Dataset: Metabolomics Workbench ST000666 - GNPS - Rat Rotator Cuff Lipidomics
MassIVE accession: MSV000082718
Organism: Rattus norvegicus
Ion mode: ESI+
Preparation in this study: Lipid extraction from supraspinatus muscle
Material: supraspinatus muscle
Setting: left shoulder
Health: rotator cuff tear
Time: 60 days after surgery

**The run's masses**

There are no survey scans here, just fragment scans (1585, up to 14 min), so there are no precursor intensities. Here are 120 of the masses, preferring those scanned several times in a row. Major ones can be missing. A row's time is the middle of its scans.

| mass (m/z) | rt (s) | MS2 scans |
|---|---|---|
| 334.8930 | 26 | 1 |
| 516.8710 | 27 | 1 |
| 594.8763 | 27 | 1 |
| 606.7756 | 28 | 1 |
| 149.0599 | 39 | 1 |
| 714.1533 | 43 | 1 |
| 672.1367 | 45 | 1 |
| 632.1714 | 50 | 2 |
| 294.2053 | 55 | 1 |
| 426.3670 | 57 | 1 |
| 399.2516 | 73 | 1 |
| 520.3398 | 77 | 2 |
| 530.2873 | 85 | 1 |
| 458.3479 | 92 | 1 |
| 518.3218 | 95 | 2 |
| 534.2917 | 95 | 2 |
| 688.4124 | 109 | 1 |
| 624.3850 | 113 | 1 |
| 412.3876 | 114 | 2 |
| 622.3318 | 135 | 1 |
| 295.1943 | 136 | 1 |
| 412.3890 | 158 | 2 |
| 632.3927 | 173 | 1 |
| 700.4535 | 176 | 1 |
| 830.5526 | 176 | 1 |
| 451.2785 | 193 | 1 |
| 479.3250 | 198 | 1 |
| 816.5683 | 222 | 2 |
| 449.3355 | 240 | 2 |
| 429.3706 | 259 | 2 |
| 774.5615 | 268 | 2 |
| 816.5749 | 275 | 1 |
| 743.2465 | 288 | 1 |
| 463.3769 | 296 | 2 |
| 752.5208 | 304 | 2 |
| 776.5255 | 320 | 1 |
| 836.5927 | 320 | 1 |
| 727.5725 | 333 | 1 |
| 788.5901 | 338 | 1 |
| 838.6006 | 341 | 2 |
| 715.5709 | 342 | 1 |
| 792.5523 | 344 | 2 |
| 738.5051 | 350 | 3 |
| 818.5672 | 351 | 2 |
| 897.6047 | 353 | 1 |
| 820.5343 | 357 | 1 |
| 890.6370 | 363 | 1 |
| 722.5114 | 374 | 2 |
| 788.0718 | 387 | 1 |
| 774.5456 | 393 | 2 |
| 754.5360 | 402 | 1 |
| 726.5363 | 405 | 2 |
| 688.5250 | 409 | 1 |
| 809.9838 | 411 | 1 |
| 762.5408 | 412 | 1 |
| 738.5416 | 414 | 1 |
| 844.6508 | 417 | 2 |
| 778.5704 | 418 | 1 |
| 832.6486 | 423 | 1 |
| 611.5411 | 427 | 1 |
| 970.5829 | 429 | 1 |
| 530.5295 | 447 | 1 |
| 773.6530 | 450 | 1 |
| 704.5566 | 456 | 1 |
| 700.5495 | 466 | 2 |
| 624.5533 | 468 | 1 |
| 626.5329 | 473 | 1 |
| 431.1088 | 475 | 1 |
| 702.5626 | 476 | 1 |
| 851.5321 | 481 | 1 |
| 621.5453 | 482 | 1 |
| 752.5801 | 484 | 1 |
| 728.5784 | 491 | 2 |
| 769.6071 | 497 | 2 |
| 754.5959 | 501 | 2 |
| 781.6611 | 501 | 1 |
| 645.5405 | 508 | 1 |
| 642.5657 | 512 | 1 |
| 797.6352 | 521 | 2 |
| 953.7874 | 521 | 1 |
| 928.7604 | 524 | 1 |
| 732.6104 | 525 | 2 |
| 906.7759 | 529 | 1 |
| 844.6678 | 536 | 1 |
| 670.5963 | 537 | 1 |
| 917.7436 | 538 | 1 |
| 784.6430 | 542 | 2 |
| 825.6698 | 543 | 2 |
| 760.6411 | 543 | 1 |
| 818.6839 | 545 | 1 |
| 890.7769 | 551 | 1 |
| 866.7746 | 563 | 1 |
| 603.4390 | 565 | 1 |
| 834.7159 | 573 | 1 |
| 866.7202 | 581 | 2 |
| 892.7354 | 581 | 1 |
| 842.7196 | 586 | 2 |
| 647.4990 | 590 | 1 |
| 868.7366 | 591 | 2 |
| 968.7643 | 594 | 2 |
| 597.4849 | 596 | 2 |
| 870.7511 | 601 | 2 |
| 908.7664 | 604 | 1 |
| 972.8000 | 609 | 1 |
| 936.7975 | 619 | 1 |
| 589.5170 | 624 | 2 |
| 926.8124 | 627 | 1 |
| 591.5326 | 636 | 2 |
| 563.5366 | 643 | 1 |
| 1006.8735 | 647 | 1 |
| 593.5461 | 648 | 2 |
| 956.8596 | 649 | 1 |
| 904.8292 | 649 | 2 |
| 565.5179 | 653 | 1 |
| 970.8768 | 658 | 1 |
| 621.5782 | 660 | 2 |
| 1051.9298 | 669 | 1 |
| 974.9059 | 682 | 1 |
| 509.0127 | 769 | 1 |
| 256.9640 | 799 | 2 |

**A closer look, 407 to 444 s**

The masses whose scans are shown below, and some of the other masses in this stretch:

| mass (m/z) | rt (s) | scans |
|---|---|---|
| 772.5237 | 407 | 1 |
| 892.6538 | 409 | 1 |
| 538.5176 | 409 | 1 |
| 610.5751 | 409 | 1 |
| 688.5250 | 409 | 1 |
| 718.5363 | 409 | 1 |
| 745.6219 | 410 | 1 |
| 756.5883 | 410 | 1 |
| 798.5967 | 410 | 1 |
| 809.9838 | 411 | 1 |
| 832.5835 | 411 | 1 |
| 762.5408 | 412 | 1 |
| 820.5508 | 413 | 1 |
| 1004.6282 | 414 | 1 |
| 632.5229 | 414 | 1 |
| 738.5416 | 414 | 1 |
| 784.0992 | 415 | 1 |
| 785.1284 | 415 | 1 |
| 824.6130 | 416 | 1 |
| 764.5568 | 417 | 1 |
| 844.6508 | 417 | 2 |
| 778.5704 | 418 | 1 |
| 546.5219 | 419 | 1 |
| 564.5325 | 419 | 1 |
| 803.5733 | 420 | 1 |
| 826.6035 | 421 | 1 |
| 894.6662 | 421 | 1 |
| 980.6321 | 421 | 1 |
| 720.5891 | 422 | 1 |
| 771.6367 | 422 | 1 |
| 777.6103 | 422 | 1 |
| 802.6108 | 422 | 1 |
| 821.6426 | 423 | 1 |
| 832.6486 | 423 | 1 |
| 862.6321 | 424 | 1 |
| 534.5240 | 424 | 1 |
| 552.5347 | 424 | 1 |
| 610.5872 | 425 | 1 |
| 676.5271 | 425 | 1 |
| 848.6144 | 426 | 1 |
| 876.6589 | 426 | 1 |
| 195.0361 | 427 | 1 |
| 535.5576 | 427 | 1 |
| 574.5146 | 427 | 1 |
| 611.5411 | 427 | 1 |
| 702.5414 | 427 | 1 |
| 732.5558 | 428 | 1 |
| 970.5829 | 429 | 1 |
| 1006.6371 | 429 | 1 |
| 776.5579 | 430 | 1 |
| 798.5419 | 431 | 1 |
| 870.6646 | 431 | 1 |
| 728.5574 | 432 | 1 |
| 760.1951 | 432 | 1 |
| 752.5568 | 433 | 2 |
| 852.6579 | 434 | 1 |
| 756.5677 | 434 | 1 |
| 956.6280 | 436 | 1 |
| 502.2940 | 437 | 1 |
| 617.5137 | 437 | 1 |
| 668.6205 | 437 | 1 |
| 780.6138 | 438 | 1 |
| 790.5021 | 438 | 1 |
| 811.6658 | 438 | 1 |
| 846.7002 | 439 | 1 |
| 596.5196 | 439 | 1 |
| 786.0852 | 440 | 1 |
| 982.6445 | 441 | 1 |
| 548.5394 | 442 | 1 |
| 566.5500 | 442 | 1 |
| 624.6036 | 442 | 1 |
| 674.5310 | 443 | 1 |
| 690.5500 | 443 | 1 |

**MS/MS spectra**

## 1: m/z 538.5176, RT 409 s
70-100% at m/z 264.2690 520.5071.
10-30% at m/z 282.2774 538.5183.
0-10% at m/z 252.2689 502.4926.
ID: Fragments are those of a ceramide. Mass fits Cer 18:1;O2/16:0, C34H67NO3, as [M+H]+. Double-bond positions are not determined.
Assigned peaks: 252.2689: C17H34N+; 264.2690: C18H34N+; 282.2774: C18H36NO+; 520.5071: C34H66NO2+; 538.5183: C34H68NO3+ (precursor)

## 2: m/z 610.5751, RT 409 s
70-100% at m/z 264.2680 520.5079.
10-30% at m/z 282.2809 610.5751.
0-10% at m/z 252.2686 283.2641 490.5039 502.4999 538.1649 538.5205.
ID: Lipid Cer 38:1;O3 (C38H75NO4, [M+H]+); chains and positions are not fixed. (p = 0.98).
Assigned peaks: 252.2686: C17H34N+; 264.2680: C18H34N+; 282.2809: C18H36NO+; 283.2641: C18H35O2+; 520.5079: C34H66NO2+; 538.5205: C34H68NO3+; 610.5751: C38H76NO4+ (precursor)

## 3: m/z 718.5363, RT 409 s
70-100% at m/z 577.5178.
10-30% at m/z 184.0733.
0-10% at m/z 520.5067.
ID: Composition C39H77NO8P+; not identified further. (p = 0.97). Likely class: Glycerophospholipids.
Assigned peaks: 184.0733: C5H15NO4P+; 520.5067: C34H66NO2+; 577.5178: C37H69O4+

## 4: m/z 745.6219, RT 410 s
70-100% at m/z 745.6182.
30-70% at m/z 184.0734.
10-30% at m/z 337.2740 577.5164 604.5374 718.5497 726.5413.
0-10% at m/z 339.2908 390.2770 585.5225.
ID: [M+H]+ of SM 37:1;O2, C42H85N2O6P (rule-based lipid annotation).
Assigned peaks: 184.0734: C5H15NO4P+; 337.2740: C21H37O3+; 745.6182: C42H86N2O6P+ (precursor)

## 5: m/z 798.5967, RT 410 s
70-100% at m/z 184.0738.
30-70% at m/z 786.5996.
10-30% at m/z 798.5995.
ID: Composition C45H85NO8P+; not identified further. (p = 0.97). Likely class: Glycerophospholipids.
Assigned peaks: 184.0738: C5H15NO4P+; 798.5995: C45H85NO8P+ (precursor)

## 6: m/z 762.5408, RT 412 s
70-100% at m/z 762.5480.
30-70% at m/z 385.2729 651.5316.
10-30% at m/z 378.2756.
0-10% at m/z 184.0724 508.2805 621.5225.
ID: Composition C44H77NO7P+; not identified further. (p = 0.96). Likely class: Glycerophospholipids.
Assigned peaks: 184.0724: C5H15NO4P+; 378.2756: C19H41NO4P+; 508.2805: C27H43NO6P+; 762.5480: C44H77NO7P+ (precursor)

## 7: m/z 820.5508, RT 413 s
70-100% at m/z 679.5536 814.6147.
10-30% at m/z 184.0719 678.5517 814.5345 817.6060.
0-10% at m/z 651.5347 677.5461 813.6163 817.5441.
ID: Ion formula probably C46H79NO9P+. This scan alone may not settle the call.

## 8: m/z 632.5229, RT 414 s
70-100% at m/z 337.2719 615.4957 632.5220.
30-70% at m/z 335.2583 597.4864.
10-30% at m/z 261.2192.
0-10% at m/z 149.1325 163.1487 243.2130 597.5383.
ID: Likely formula C39H66O5 ([M+NH4]+, ion C39H70NO5+). (p = 0.98). Likely class: Glycerolipids.
Assigned peaks: 149.1325: C11H17+; 163.1487: C12H19+; 335.2583: C21H35O3+; 337.2719: C21H37O3+; 597.4864: C39H65O4+; 615.4957: C39H67O5+; 632.5220: C39H70NO5+ (precursor)

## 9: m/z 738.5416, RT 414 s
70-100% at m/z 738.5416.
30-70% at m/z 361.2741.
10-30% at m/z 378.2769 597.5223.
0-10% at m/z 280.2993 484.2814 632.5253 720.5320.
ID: Composition C42H77NO7P+; not identified further. (p = 1.00). Likely class: Glycerophospholipids.
Assigned peaks: 280.2993: C19H38N+; 361.2741: C23H37O3+; 484.2814: C25H43NO6P+; 597.5223: C40H69O3+; 720.5320: C42H75NO6P+; 738.5416: C42H77NO7P+ (precursor)

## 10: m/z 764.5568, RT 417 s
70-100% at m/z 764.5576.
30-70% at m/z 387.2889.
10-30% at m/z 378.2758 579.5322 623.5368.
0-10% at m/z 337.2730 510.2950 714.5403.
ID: Likely formula C44H78NO7P ([M+H]+, ion C44H79NO7P+). (p = 0.98). Likely class: Glycerophospholipids.
Assigned peaks: 337.2730: C21H37O3+; 378.2758: C19H41NO4P+; 387.2889: C25H39O3+; 510.2950: C27H45NO6P+; 579.5322: C37H71O4+; 714.5403: C40H77NO7P+; 764.5576: C44H79NO7P+ (precursor)

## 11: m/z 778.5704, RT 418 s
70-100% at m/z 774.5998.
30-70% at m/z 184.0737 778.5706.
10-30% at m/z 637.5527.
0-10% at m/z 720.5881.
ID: Ion formula probably C43H82NNaO7P+. Another ion of the same compound would help confirm this. Some main peaks are unassigned, so the spectrum may be mixed.

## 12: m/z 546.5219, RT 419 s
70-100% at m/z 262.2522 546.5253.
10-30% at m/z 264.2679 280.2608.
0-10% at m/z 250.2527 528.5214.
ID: A weak lead: Cer 36:2;O2, C36H69NO3, [M+H-H2O]+. (p = 0.63).
Assigned peaks: 250.2527: C17H32N+; 262.2522: C18H32N+; 264.2679: C18H34N+; 546.5253: C36H68NO2+ (precursor)

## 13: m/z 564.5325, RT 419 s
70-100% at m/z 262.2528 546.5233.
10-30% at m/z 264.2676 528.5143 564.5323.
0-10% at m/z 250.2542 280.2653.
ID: Elutes with scan 12, and the two masses fit one molecule, C36H69NO3, as [M+H-H2O]+ there and [M+H]+ here. A weak lead: Cer 36:2;O2, C36H69NO3, [M+H]+. (p = 0.58).
Assigned peaks: 250.2542: C17H32N+; 262.2528: C18H32N+; 264.2676: C18H34N+; 280.2653: C18H34NO+; 528.5143: C36H66NO+; 546.5233: C36H68NO2+; 564.5323: C36H70NO3+ (precursor)

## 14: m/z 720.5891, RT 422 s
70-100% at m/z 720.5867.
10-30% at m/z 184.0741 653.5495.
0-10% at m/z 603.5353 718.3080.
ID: Likely formula C40H82NO7P ([M+H]+, ion C40H83NO7P+). (p = 0.89). Likely class: Glycerophospholipids.
Assigned peaks: 184.0741: C5H15NO4P+; 603.5353: C39H71O4+; 653.5495: C36H78O7P+; 720.5867: C40H83NO7P+ (precursor)

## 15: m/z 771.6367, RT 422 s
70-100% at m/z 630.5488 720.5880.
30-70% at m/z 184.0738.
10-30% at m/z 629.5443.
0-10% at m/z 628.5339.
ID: A weak lead: SM 39:2;O2, C44H87N2O6P, [M+H]+. (p = 0.52).
Assigned peaks: 184.0738: C5H15NO4P+; 720.5880: C43H81N2O4P+•

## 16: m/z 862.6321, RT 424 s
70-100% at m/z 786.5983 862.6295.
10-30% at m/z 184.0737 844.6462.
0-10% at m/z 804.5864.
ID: Ion formula probably C50H89NO8P+. (p = 0.59).
Assigned peaks: 184.0737: C5H15NO4P+; 786.5983: C44H85NO8P+; 804.5864: C47H83NO7P+; 862.6295: C50H89NO8P+ (precursor)

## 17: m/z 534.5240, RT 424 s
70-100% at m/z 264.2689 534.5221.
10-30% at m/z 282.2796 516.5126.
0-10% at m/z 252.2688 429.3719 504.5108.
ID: Composition C35H68NO2+; not identified further. (p = 1.00). Likely class: Sphingolipids.
Assigned peaks: 252.2688: C17H34N+; 264.2689: C18H34N+; 282.2796: C18H36NO+; 504.5108: C34H66NO+; 516.5126: C35H66NO+; 534.5221: C35H68NO2+ (precursor)

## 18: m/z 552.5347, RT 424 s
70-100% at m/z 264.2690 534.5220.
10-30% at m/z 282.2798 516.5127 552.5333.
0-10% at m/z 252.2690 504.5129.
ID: Lipid: Cer 18:1;O2/17:0 (C35H69NO3, [M+H]+). Double-bond positions are not determined.
Assigned peaks: 252.2690: C17H34N+; 264.2690: C18H34N+; 282.2798: C18H36NO+; 504.5129: C34H66NO+; 516.5127: C35H66NO+; 534.5220: C35H68NO2+; 552.5333: C35H70NO3+ (precursor)

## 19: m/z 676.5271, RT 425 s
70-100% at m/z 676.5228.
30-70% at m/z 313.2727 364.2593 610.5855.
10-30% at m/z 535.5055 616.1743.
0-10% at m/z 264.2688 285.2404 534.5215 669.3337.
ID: Likely formula C37H74NO7P ([M+H]+, ion C37H75NO7P+). (p = 0.90). Likely class: Glycerophospholipids.
Assigned peaks: 264.2688: C18H34N+; 313.2727: C19H37O3+; 364.2593: C18H39NO4P+; 534.5215: C35H68NO2+; 535.5055: C35H67O3+; 676.5228: C37H75NO7P+ (precursor)

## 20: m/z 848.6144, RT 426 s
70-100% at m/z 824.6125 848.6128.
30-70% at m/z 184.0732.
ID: Ion formula probably C49H87NO8P+. This scan alone may not settle the call.

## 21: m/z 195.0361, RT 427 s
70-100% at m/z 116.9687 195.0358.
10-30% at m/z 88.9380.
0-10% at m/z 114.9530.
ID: Likely inorganic or metal-containing ion. (p = 0.80)

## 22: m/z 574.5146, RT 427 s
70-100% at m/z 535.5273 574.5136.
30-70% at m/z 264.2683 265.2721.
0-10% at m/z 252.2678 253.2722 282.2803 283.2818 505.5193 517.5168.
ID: Comes out with scan 18, and the two masses fit one molecule, C35H69NO3, as [M+H]+ there and [M+Na]+ here. So this ion is probably C35H69NNaO3+.

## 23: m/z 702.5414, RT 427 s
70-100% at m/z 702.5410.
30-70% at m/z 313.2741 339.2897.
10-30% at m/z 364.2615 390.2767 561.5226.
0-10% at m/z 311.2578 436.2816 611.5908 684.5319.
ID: Composition C39H77NO7P+; not identified further. (p = 1.00). Likely class: Glycerophospholipids.
Assigned peaks: 311.2578: C19H35O3+; 313.2741: C19H37O3+; 339.2897: C21H39O3+; 390.2767: C20H41NO4P+; 436.2816: C21H43NO6P+; 561.5226: C37H69O3+; 684.5319: C39H75NO6P+; 702.5410: C39H77NO7P+ (precursor)

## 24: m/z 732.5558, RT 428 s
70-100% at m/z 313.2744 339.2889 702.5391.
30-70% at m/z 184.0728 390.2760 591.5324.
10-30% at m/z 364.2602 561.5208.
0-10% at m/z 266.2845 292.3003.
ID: Composition C40H79NO8P+; not identified further. (p = 0.97). Likely class: Glycerophospholipids.
Assigned peaks: 184.0728: C5H15NO4P+; 266.2845: C18H36N+; 292.3003: C20H38N+; 313.2744: C19H37O3+; 339.2889: C21H39O3+; 364.2602: C18H39NO4P+; 390.2760: C20H41NO4P+; 561.5208: C37H69O3+; 591.5324: C38H71O4+; 702.5391: C39H77NO7P+

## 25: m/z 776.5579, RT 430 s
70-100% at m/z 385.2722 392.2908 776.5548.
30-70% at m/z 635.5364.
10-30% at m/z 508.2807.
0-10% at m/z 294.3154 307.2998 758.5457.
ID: Composition C45H79NO7P+; not identified further. (p = 1.00). Likely class: Glycerophospholipids.
Assigned peaks: 294.3154: C20H40N+; 307.2998: C21H39O+; 392.2908: C20H43NO4P+; 508.2807: C27H43NO6P+; 758.5457: C45H77NO6P+; 776.5548: C45H79NO7P+ (precursor)

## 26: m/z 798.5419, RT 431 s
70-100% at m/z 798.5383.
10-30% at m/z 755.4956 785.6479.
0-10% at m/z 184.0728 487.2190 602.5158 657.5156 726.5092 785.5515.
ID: Ion formula probably C47H77NO7P+. This scan alone may not settle the call.

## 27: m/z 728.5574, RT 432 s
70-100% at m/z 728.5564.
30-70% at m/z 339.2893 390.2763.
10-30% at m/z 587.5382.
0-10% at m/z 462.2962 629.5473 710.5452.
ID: Composition C41H79NO7P+; not identified further. (p = 1.00). Likely class: Glycerophospholipids.
Assigned peaks: 339.2893: C21H39O3+; 390.2763: C20H41NO4P+; 462.2962: C23H45NO6P+; 587.5382: C39H71O3+; 629.5473: C41H73O4+; 710.5452: C41H77NO6P+; 728.5564: C41H79NO7P+ (precursor)

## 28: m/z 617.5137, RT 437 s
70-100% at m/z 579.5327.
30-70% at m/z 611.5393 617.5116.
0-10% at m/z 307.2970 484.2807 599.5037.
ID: Likely inorganic or metal-containing ion. (p = 0.80)

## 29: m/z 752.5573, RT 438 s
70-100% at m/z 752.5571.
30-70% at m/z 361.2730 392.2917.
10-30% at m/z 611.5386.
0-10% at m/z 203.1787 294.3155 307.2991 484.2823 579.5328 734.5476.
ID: Composition C43H79NO7P+; not identified further. (p = 0.99). Likely class: Glycerophospholipids.
Assigned peaks: 203.1787: C15H23+; 294.3155: C20H40N+; 307.2991: C21H39O+; 361.2730: C23H37O3+; 392.2917: C20H43NO4P+; 484.2823: C25H43NO6P+; 579.5328: C37H71O4+; 611.5386: C41H71O3+; 734.5476: C43H77NO6P+; 752.5571: C43H79NO7P+ (precursor)

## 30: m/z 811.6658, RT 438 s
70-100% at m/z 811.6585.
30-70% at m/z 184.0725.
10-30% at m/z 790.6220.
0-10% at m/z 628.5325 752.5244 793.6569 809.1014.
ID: [M+H]+ of SM 42:3;O2, C47H91N2O6P (rule-based lipid annotation).
Assigned peaks: 184.0725: C5H15NO4P+; 793.6569: C47H90N2O5P+

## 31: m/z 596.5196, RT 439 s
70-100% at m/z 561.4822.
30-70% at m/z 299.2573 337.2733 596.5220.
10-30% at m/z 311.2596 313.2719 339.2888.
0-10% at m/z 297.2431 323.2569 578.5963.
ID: Composition C36H70NO5+; not identified further. (p = 1.00). Likely class: Glycerolipids.
Assigned peaks: 297.2431: C18H33O3+; 299.2573: C18H35O3+; 311.2596: C19H35O3+; 313.2719: C19H37O3+; 323.2569: C20H35O3+; 337.2733: C21H37O3+; 339.2888: C21H39O3+; 596.5220: C36H70NO5+ (precursor)

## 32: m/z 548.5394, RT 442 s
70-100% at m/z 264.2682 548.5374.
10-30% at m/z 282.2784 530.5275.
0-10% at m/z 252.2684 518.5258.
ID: Composition C36H70NO2+; not identified further. (p = 1.00). Likely class: Sphingolipids.
Assigned peaks: 252.2684: C17H34N+; 264.2682: C18H34N+; 282.2784: C18H36NO+; 530.5275: C36H68NO+; 548.5374: C36H70NO2+ (precursor)

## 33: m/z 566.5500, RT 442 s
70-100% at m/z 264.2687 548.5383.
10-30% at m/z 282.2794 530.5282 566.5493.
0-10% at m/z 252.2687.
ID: [M+H]+ of Cer 18:1;O2/18:0, C36H71NO3 (rule-based lipid annotation). Double-bond positions are not determined.
Assigned peaks: 252.2687: C17H34N+; 264.2687: C18H34N+; 282.2794: C18H36NO+; 530.5282: C36H68NO+; 548.5383: C36H70NO2+; 566.5493: C36H72NO3+ (precursor)

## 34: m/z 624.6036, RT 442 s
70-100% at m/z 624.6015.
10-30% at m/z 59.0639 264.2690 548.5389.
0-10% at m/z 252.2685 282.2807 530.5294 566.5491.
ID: Likely inorganic or metal-containing ion. This scan alone may not settle the call. (p = 0.78)

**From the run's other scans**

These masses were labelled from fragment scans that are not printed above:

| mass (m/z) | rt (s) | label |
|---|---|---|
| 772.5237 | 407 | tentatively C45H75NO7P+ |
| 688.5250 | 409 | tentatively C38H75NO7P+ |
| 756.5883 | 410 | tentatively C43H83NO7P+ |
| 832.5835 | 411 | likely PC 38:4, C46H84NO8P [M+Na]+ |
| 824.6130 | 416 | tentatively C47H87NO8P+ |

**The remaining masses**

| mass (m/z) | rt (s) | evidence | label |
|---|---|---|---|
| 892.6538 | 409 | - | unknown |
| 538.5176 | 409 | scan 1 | Cer 18:1;O2/16:0, C34H67NO3 [M+H]+ |
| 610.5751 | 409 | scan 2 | Cer 38:1;O3, C38H75NO4 [M+H]+ |
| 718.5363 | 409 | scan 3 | C39H77NO8P+ |
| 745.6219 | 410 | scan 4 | SM 37:1;O2, C42H85N2O6P [M+H]+ |
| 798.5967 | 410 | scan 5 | C45H85NO8P+ |
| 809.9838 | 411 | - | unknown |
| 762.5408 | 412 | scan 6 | C44H77NO7P+ |
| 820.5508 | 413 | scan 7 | tentatively C46H79NO9P+ |
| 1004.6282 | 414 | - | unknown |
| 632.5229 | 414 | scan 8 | probably C39H66O5 [M+NH4]+ |
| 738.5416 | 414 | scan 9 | C42H77NO7P+ |
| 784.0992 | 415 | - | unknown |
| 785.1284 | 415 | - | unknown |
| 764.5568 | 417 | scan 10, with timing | probably C44H78NO7P [M+H]+, though it may just be [M+2Na-H]+ of the molecule that gives 720.5891 (C40H82NO7P) |
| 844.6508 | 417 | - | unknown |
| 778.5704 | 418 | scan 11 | tentatively C43H82NNaO7P+ (the spectrum may be mixed) |
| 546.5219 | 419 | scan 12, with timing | probably [M+H-H2O]+ of the molecule that gives 564.5325 (tentatively Cer 36:2;O2) |
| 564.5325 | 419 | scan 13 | tentatively Cer 36:2;O2, C36H69NO3 [M+H]+ |
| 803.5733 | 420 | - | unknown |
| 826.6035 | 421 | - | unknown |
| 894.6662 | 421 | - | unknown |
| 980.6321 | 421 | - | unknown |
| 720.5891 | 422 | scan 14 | probably C40H82NO7P [M+H]+ |
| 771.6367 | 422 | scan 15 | tentatively SM 39:2;O2, C44H87N2O6P [M+H]+ |
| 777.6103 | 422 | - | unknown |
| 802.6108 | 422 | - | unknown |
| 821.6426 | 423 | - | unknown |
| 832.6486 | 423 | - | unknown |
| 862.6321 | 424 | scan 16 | tentatively C50H89NO8P+ |
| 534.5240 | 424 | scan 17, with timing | probably [M+H-H2O]+ of the molecule that gives 552.5347 (Cer 18:1;O2/17:0) |
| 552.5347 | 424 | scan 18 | Cer 18:1;O2/17:0, C35H69NO3 [M+H]+ |
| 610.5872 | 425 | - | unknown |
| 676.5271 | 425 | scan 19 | probably C37H74NO7P [M+H]+ |
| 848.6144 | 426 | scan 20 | tentatively C49H87NO8P+ |
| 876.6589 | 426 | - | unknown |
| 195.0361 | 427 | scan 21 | probably an inorganic or metal-containing ion |
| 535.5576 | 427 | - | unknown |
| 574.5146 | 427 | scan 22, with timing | probably [M+Na]+ of the molecule that gives 552.5347 (Cer 18:1;O2/17:0) |
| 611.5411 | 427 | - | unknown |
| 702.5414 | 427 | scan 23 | C39H77NO7P+ |
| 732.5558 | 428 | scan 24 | C40H79NO8P+ |
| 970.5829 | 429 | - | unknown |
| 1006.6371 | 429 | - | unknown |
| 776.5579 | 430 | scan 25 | C45H79NO7P+ |
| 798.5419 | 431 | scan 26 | tentatively C47H77NO7P+ |
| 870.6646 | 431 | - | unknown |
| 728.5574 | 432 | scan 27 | C41H79NO7P+ |
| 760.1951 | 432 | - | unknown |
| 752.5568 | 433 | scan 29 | C43H79NO7P+ |
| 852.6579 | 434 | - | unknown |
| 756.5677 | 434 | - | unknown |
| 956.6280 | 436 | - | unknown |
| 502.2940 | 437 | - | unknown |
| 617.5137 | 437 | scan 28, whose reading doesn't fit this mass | unknown |
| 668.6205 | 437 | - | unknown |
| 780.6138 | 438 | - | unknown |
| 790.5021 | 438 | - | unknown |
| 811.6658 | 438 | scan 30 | SM 42:3;O2, C47H91N2O6P [M+H]+ |
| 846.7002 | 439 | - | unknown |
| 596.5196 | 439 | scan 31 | C36H70NO5+ |
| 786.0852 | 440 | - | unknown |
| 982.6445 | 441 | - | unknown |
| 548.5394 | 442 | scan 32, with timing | probably [M+H-H2O]+ of the molecule that gives 566.5500 (Cer 18:1;O2/18:0) |
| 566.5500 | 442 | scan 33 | Cer 18:1;O2/18:0, C36H71NO3 [M+H]+ |
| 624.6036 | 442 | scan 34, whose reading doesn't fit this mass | unknown |
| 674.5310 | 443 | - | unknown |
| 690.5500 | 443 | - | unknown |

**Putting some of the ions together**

- At 419 s, 2 masses probably come from one molecule, tentatively Cer 36:2;O2 (C36H69NO3): 564.5325 [M+H]+ and 546.5219 [M+H-H2O]+.
- At 424 s, 3 masses probably come from one molecule, Cer 18:1;O2/17:0 (C35H69NO3): 552.5347 [M+H]+, 574.5146 [M+Na]+ and 534.5240 [M+H-H2O]+.
- At 442 s, 2 masses probably come from one molecule, Cer 18:1;O2/18:0 (C36H71NO3): 566.5500 [M+H]+ and 548.5394 [M+H-H2O]+.